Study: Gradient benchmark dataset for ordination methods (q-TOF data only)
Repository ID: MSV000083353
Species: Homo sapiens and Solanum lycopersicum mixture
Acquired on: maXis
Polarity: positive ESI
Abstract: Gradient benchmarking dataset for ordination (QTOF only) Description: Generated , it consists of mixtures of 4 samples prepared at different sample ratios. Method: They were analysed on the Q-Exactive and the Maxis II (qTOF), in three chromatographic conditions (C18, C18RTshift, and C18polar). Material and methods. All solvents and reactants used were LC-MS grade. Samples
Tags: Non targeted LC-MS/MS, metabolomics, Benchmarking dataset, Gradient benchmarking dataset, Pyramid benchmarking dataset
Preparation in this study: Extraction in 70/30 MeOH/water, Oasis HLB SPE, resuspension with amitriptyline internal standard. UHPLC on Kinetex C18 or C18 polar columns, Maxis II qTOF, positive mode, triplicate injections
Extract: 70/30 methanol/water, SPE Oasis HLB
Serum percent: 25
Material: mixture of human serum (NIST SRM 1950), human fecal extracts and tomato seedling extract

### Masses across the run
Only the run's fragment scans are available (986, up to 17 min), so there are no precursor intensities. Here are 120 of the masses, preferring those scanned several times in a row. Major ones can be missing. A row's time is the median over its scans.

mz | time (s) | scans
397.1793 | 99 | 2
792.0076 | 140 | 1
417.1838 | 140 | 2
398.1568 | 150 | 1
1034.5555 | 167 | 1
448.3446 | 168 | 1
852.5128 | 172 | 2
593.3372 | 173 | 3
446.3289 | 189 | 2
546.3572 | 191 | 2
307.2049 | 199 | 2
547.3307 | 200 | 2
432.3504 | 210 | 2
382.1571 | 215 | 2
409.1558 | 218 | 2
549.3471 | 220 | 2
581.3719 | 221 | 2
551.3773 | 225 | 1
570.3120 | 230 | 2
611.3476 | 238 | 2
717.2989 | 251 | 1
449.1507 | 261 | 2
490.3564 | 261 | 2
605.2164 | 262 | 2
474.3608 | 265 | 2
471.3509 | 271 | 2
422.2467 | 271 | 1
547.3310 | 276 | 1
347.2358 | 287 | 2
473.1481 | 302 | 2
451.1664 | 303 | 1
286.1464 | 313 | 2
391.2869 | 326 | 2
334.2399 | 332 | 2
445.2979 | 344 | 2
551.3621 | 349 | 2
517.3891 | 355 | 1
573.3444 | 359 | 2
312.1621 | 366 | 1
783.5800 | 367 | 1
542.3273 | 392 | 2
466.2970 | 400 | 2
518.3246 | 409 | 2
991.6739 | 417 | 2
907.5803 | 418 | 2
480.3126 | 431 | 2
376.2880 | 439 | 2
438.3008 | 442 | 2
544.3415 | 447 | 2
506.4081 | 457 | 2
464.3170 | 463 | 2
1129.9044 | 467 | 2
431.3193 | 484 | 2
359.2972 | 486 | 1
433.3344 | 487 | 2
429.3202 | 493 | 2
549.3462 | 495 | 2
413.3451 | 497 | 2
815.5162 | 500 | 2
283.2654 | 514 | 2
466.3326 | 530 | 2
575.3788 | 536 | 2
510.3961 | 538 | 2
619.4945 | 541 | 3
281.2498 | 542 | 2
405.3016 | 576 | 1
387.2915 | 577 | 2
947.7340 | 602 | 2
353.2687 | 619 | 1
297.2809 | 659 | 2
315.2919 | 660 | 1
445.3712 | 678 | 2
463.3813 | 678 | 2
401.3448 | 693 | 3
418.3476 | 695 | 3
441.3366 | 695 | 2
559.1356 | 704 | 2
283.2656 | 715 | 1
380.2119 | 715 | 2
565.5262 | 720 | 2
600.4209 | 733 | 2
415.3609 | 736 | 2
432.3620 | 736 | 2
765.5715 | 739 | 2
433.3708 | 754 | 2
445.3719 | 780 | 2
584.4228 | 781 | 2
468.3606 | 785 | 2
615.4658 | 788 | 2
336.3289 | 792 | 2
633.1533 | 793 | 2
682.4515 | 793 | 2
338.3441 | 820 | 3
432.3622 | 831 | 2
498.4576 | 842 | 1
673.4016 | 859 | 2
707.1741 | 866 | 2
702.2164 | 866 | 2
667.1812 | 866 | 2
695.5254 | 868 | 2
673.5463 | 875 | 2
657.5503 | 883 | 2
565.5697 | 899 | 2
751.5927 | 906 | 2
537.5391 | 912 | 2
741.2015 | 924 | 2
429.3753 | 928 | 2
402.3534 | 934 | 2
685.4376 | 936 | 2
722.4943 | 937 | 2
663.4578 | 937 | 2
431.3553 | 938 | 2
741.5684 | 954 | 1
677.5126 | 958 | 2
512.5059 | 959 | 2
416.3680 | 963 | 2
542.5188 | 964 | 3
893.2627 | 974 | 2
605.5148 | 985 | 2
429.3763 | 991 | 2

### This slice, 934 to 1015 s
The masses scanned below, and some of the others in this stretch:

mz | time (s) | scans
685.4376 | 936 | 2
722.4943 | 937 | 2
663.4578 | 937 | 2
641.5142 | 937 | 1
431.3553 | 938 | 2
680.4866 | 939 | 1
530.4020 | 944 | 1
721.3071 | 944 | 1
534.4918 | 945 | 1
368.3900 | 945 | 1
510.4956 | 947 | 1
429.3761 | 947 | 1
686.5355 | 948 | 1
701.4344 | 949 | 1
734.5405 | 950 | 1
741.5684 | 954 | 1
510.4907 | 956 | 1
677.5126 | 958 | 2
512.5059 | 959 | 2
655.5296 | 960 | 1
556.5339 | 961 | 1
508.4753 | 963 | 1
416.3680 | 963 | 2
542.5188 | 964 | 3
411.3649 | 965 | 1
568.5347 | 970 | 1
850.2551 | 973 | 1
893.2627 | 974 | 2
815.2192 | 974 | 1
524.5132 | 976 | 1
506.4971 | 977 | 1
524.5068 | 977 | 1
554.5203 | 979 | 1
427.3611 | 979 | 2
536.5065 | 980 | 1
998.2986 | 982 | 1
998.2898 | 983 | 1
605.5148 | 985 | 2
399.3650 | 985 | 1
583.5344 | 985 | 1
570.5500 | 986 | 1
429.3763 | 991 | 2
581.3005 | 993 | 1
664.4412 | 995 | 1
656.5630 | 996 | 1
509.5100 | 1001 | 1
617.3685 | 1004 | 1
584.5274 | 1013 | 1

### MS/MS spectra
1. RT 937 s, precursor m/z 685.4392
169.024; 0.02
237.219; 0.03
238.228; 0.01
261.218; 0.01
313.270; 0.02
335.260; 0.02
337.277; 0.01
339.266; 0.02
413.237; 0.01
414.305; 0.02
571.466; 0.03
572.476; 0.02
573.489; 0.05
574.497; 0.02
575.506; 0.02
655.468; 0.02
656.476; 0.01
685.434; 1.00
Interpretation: Ion formula C42H63NaO4P+; adduct and structure open. This ion alone may not settle the call.

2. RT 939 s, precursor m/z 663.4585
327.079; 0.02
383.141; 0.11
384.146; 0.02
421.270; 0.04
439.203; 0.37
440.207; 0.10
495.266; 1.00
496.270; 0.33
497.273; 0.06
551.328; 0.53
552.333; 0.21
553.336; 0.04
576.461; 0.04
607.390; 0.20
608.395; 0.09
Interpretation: Putatively Tris(2,4-di-tert-butylphenyl)phosphate (C42H63O4P, [M+H]+): CC(C)(C)c1cc(C(C)(C)C)ccc1OP(=O)(Oc1ccc(C(C)(C)C)cc1C(C)(C)C)Oc1ccc(C(C)(C)C)cc1C(C)(C)C. Class: Organic acids and derivatives / Organic phosphoric acids and derivatives.
Peak assignments:
m/z 327.079 C18H16O4P+
m/z 383.141 C22H24O4P+
m/z 439.203 C26H32O4P+
m/z 495.266 C30H40O4P+
m/z 551.328 C34H48O4P+
m/z 607.390 C38H56O4P+ (C4H8 lost)

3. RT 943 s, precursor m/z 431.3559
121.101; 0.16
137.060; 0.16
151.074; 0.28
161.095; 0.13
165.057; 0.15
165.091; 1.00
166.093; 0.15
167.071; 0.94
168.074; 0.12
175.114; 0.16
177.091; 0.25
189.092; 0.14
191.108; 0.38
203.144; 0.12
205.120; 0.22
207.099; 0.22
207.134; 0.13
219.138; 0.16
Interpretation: Tentative composition C28H47O3+. This scan alone may not settle the call.
Peak assignments:
m/z 121.101 C9H13+
m/z 137.060 C8H9O2+
m/z 161.095 C11H13O+
m/z 165.091 C10H13O2+
m/z 167.071 C9H11O3+
m/z 177.091 C11H13O2+
m/z 189.092 C12H13O2+
m/z 191.108 C12H15O2+
m/z 219.138 C14H19O2+

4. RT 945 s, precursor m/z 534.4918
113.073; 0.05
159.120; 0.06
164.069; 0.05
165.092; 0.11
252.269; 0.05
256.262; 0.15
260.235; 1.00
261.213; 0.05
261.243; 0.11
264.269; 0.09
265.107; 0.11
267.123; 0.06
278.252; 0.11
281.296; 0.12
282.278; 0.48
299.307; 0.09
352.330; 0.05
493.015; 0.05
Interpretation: Likely the lipid Cer 34:3;O2 (C34H63NO3, [M+H]+).
Peak assignments:
m/z 252.269 C17H34N+
m/z 261.243 C15H33O3+
m/z 264.269 C18H34N+
m/z 282.278 C18H36NO+

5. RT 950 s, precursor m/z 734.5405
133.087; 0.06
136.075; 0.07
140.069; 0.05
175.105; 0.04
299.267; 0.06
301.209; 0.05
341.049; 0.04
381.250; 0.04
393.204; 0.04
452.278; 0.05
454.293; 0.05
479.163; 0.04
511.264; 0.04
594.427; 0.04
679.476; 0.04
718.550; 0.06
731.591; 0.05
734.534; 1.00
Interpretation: Tentative composition C44H73NNaO6+. This ion alone may not settle the call.

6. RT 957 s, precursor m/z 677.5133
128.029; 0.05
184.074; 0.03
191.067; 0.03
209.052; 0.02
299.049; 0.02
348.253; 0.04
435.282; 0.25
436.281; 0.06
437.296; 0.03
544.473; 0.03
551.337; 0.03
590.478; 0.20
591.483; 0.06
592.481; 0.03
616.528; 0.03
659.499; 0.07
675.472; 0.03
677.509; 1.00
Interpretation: Likely formula C37H70N2O7 ([M+Na]+, ion C37H70N2NaO7+). Likely class: Carboxylic acids and derivatives.
Ranked candidates for C37H70N2O7 [M+Na]+:
CC(C)CCCCCCCCCCCC(=O)OC(CCCCCCCCCCCC(C)C)CC(=O)NCC(=O)NC(CO)C(=O)O (0.40)
CCCCCCCCCCCCCCCC(=O)OC(CCCCCCCCCCCCCC)C(=O)NCC(=O)NC(CO)C(=O)O (0.05)
CCCC(C)CCCCCCCCCC(CC(=O)NCC(=O)NC(CO)C(=O)O)OC(=O)CCCCCCCCCCCC(C)C (0.03)
something else (0.52)
Peak assignments:
m/z 191.067 C6H11N2O5+
m/z 209.052 C7H10N2NaO4+
m/z 435.282 C22H40N2NaO5+
m/z 544.473 C35H62NO3+
m/z 659.499 C37H68N2NaO6+ (H2O lost)
m/z 677.509 C37H70N2NaO7+ (precursor)

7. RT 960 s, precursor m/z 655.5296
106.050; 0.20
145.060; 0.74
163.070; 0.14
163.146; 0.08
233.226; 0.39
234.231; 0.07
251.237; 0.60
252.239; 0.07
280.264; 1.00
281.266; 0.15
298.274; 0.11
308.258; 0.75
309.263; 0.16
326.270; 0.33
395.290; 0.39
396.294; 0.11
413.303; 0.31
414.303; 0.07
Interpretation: Appears at about the same time as scan 6, and the two masses fit one molecule, C37H70N2O7, as [M+Na]+ there and [M+H]+ here. Tentatively CC(C)CCCCCCCCCCCC(=O)OC(CCCCCCCCCCCC(C)C)CC(=O)NCC(=O)NC(CO)C(=O)O or a related isomer (C37H70N2O7, [M+H]+). Likely class: Carboxylic acids and derivatives.
Ranked candidates for C37H70N2O7 [M+H]+:
CC(C)CCCCCCCCCCCC(=O)OC(CCCCCCCCCCCC(C)C)CC(=O)NCC(=O)NC(CO)C(=O)O (0.38)
NAGlySer 15:0/17:0, CCCCCCCCCCCCCCC(=O)OC(CCCCCCCC)CCCCCCCC(=O)NCC(=O)NC(CO)C(=O)O (0.05)
something else (0.57)
Peak assignments:
m/z 106.050 C3H8NO3+
m/z 145.060 C5H9N2O3+
m/z 233.226 C17H29+
m/z 251.237 C17H31O+
m/z 280.264 C18H34NO+
m/z 298.274 C18H36NO2+
m/z 308.258 C19H34NO2+
m/z 326.270 C19H36NO3+
m/z 395.290 C22H39N2O4+

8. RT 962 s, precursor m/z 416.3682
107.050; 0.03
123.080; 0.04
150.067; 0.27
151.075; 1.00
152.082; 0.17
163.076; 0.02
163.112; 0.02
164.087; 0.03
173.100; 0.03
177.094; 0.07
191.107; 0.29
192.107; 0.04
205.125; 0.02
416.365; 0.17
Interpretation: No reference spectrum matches. Candidate ion formulas, none certain: C24H51NO2P+ 0.13.

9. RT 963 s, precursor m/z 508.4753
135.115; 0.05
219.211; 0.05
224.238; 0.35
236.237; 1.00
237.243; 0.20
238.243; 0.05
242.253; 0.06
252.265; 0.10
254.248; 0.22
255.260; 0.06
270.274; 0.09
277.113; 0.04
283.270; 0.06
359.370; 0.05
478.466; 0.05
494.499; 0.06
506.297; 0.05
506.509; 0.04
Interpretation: Likely the lipid Cer 32:2;O2 (C32H61NO3, [M+H]+). This scan alone may not settle the call.
Peak assignments:
m/z 219.211 C16H27+
m/z 224.238 C15H30N+
m/z 236.237 C16H30N+
m/z 254.248 C16H32NO+

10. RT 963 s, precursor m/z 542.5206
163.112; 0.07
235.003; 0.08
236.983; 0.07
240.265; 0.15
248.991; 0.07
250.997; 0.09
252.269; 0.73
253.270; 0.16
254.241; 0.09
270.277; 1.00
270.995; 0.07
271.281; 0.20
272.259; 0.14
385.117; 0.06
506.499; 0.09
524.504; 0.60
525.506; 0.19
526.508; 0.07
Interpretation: Tentative composition C33H68NO4+.

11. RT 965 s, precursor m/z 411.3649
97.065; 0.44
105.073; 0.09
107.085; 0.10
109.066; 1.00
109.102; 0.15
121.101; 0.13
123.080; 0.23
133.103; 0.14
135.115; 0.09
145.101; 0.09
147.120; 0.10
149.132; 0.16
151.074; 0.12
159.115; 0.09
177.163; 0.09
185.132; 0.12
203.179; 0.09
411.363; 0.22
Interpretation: Tentative composition C29H47O+.
Ranked candidates for C29H46O [M+H]+:
Stigmasta-4,22-dien-3-one, CCC(C=CC(C)C1CCC2C3CCC4=CC(=O)CCC4(C)C3CCC12C)C(C)C (0.16)
CCC(=CCC(C)C)C(C)C1CCC2C3CCC4=CC(=O)CCC4(C)C3CCC12C (0.06)
CC=C(CCC(C)C1CCC2C3CCC4=CC(=O)CCC4(C)C3CCC12C)C(C)C (0.06)
CC(C)=C(C)CCC(C)C1CCC2C3C(C)CC4=CC(=O)CCC4(C)C3CCC12C (0.05)
something else (0.67)
Peak assignments:
m/z 97.065 C6H9O+
m/z 107.085 C8H11+
m/z 109.102 C8H13+
m/z 121.101 C9H13+
m/z 123.080 C8H11O+
m/z 145.101 C11H13+
m/z 149.132 C11H17+
m/z 177.163 C13H21+
m/z 185.132 C14H17+
m/z 203.179 C15H23+
m/z 411.363 C29H47O+ (precursor)

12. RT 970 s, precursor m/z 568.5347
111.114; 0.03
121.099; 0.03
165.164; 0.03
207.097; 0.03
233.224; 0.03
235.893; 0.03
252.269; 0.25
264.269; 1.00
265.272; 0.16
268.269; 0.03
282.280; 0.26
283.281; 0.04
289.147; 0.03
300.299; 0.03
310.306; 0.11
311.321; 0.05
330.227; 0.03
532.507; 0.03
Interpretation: Likely formula C35H69NO4 ([M+H]+, ion C35H70NO4+). This scan alone may not settle the call.
Ranked candidates for C35H69NO4 [M+H]+:
CCCCCCCCCCCCCC=CC(O)C(CO)NC(=O)CCCCCCCCCCCCCCCOC (0.32)
something else (0.68)
Peak assignments:
m/z 252.269 C17H34N+
m/z 264.269 C18H34N+
m/z 282.280 C18H36NO+

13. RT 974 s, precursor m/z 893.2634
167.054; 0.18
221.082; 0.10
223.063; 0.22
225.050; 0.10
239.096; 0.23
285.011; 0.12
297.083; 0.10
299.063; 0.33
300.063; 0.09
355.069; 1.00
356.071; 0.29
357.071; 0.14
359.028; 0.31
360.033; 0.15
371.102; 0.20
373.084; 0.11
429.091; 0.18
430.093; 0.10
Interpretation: Reads as siloxane background ion.

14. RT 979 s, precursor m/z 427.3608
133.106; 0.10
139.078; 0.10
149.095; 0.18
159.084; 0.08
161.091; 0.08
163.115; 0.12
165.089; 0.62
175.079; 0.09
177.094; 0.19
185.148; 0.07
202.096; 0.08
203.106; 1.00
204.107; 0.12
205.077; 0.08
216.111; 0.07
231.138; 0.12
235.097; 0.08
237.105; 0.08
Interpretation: Tentative composition C29H47O2+.
Peak assignments:
m/z 149.095 C10H13O+
m/z 203.106 C13H15O2+
m/z 231.138 C15H19O2+

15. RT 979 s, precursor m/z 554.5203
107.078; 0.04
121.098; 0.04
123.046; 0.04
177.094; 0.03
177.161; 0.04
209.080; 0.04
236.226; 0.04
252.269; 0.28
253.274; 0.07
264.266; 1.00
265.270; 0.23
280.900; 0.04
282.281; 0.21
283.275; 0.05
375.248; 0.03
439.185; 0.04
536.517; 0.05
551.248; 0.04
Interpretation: Tentative composition C34H68NO4+. This scan alone may not settle the call.

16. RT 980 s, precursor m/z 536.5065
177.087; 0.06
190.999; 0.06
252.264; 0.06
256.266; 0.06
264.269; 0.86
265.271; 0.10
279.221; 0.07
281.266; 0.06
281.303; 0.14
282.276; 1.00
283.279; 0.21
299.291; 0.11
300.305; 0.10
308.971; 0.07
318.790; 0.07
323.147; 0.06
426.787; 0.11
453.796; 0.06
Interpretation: Ion formula C34H66NO3+; adduct and structure open.

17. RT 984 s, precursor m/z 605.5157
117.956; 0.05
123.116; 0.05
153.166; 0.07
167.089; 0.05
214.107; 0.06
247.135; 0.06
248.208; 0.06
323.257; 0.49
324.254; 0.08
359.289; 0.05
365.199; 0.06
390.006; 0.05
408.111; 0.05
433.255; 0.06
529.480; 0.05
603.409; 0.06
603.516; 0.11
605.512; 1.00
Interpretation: Tentative composition C36H70NaO5+. This ion alone may not settle the call.

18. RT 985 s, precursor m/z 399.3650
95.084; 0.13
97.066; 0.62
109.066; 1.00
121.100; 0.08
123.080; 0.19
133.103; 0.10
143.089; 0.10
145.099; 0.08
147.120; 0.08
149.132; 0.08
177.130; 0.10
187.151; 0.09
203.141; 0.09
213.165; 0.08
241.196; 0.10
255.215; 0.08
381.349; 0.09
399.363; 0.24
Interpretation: Ion formula C28H47O+; adduct and structure open. This scan alone may not settle the call.

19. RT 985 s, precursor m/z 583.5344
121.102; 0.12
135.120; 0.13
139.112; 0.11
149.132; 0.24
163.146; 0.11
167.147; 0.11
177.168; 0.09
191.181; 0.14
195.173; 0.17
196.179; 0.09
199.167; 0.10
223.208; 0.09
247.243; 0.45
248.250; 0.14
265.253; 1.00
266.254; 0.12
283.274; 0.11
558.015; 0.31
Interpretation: Likely formula C36H70O5 ([M+H]+, ion C36H71O5+). Likely class: Fatty Acyls.
Ranked candidates for C36H70O5 [M+H]+:
12-(12-hydroxyoctadecanoyloxy)octadecanoic acid, CCCCCCC(O)CCCCCCCCCCC(=O)OC(CCCCCC)CCCCCCCCCCC(=O)O (0.31)
12-(7-hydroxyoctadecanoyloxy)octadecanoic acid, CCCCCCCCCCCC(O)CCCCCC(=O)OC(CCCCCC)CCCCCCCCCCC(=O)O (0.11)
2-(12-hydroxyoctadecanoyloxy)octadecanoic acid, CCCCCCCCCCCCCCCCC(OC(=O)CCCCCCCCCCC(O)CCCCCC)C(=O)O (0.08)
4-(12-hydroxyoctadecanoyloxy)octadecanoic acid, CCCCCCCCCCCCCCC(CCC(=O)O)OC(=O)CCCCCCCCCCC(O)CCCCCC (0.03)
12-hydroxyoctadecanoyl 12-hydroxyoctadecanoate, CCCCCCC(O)CCCCCCCCCCC(=O)OC(=O)CCCCCCCCCCC(O)CCCCCC (0.03)
something else (0.44)
Peak assignments:
m/z 121.102 C9H13+
m/z 139.112 C9H15O+
m/z 149.132 C11H17+
m/z 247.243 C18H31+
m/z 265.253 C18H33O+

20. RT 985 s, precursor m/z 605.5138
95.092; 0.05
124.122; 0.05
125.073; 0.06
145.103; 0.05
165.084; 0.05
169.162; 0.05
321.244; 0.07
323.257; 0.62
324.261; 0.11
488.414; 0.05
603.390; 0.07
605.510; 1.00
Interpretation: Comes out with scan 19, and the two masses fit one molecule, C36H70O5, as [M+H]+ there and [M+Na]+ here. That would make the ion C36H70NaO5+.

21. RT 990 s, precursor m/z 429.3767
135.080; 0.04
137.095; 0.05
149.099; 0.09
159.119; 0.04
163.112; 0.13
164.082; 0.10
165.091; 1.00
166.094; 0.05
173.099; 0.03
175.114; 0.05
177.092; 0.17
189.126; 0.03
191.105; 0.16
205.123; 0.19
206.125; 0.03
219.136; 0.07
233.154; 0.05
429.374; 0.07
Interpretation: Ion formula C29H49O2+; adduct and structure open. Likely class: Prenol lipids. This scan alone may not settle the call.
Peak assignments:
m/z 135.080 C9H11O+
m/z 163.112 C11H15O+
m/z 165.091 C10H13O2+
m/z 205.123 C13H17O2+
m/z 233.154 C15H21O2+
m/z 429.374 C29H49O2+ (precursor)

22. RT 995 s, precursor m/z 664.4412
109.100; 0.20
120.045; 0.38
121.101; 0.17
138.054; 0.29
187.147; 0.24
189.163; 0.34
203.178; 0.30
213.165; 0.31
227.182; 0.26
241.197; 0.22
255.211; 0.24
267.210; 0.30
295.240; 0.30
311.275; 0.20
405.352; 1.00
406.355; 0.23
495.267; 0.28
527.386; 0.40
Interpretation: Likely formula C44H57NO4 ([M+H]+, ion C44H58NO4+).
Ranked candidates:
Zucchini factor B, CC1(COC(=O)c2ccccc2)CCC2(C)CCC3(C)C4=CCC5C(C)(CCC(OC(=O)c6ccc(N)cc6)C5(C)C)C4=CCC3(C)C2C1 as [M+H]+ (0.50)
7-Epizucchini factor A, CC1(COC(=O)c2ccccc2)CCC2(C)CCC3(C)C4=C(CCC3(C)C2C1)C1(C)CCC(OC(=O)c2ccc(N)cc2)C(C)(C)C1CC4O as [M+H-H2O]+ (0.05)
something else (0.45)
Peak assignments:
m/z 120.045 C7H6NO+
m/z 121.101 C9H13+
m/z 138.054 C7H8NO2+
m/z 187.147 C14H19+
m/z 189.163 C14H21+
m/z 213.165 C16H21+
m/z 255.211 C19H27+
m/z 267.210 C20H27+
m/z 311.275 C23H35+
m/z 405.352 C30H45+
m/z 527.386 C37H51O2+

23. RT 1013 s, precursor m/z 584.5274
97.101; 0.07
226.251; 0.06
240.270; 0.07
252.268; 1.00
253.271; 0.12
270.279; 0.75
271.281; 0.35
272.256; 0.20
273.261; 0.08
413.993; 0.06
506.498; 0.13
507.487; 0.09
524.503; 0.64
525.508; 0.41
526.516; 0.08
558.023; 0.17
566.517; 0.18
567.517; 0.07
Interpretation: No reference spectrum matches. Candidate ion formulas, none certain: C35H70NO5+ 0.84. Top candidate: [M+H]+ of C35H69NO5. If C35H70NO5+: assigned ions: 524.503 C33H66NO3+, 270.279 C17H36NO+, 252.268 C17H34N+, 97.101 C7H13+. Losses from the precursor: C2H4O2 to 524.503.

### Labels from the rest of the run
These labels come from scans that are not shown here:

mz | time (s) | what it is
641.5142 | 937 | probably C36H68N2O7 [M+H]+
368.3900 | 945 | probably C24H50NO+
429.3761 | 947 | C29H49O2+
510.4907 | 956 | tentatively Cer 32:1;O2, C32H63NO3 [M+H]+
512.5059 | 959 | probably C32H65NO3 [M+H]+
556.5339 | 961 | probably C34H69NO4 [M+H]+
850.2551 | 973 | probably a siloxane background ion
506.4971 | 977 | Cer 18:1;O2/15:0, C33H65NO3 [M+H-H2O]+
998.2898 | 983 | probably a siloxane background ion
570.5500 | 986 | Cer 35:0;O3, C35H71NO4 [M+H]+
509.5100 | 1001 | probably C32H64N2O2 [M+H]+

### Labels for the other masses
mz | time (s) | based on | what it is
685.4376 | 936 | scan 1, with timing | probably [M+Na]+ of the molecule that gives 663.4578 (putatively Tris(2,4-di-tert-butylphenyl)phosphate), usually a lab contaminant
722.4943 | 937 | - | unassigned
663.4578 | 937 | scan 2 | putatively Tris(2,4-di-tert-butylphenyl)phosphate, C42H63O4P [M+H]+, usually a lab contaminant
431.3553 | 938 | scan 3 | tentatively C28H47O3+
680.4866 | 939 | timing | probably [M+NH4]+ of the molecule that gives 663.4578 (putatively Tris(2,4-di-tert-butylphenyl)phosphate), usually a lab contaminant
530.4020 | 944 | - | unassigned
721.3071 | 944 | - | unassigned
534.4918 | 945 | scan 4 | likely Cer 34:3;O2, C34H63NO3 [M+H]+
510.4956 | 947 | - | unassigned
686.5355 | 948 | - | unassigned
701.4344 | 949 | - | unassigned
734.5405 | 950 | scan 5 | tentatively C44H73NNaO6+
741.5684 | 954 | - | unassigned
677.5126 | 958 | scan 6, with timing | probably [M+Na]+ of the molecule that gives 655.5296 (C37H70N2O7)
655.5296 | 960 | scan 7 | tentatively CC(C)CCCCCCCCCCCC(=O)OC(CCCCCCCCCCCC(C)C)CC(=O)NCC(=O)NC(CO)C(=O)O or an isomer, C37H70N2O7 [M+H]+
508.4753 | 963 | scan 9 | likely Cer 32:2;O2, C32H61NO3 [M+H]+
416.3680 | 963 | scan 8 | unassigned
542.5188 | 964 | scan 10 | tentatively C33H68NO4+
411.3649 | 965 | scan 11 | tentatively C29H47O+
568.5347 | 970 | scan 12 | probably C35H69NO4 [M+H]+
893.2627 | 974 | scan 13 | probably a siloxane background ion
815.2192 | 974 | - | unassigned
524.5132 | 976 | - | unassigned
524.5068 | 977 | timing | probably [M+H]+ of the molecule that gives 506.4971 (Cer 18:1;O2/15:0)
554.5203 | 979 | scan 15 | tentatively C34H68NO4+
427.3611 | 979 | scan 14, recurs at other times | tentatively C29H47O2+ (perhaps background, or a peak's tail)
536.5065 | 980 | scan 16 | probably C34H66NO3+
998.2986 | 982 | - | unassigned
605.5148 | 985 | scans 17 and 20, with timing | probably [M+Na]+ of the molecule that gives 583.5344 (C36H70O5)
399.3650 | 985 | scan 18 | probably C28H47O+
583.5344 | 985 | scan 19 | probably C36H70O5 [M+H]+
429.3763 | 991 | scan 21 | probably C29H49O2+
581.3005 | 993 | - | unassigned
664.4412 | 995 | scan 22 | probably C44H57NO4 [M+H]+
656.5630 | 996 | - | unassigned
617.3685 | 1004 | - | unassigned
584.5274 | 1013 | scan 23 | unassigned

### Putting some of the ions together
- At 937 s, 3 masses probably come from one molecule, putatively Tris(2,4-di-tert-butylphenyl)phosphate (C42H63O4P), usually a lab contaminant: 663.4578 [M+H]+, 685.4376 [M+Na]+ and 680.4866 [M+NH4]+.
- At 960 s, 2 masses probably come from one molecule, tentatively CC(C)CCCCCCCCCCCC(=O)OC(CCCCCCCCCCCC(C)C)CC(=O)NCC(=O)NC(CO)C(=O)O or an isomer (C37H70N2O7): 655.5296 [M+H]+ and 677.5126 [M+Na]+.
- At 977 s, 2 masses probably come from one molecule, Cer 18:1;O2/15:0 (C33H65NO3): 506.4971 [M+H-H2O]+ and 524.5068 [M+H]+.
- At 985 s, 2 masses probably come from one molecule, C36H70O5: 583.5344 [M+H]+ and 605.5148 [M+Na]+.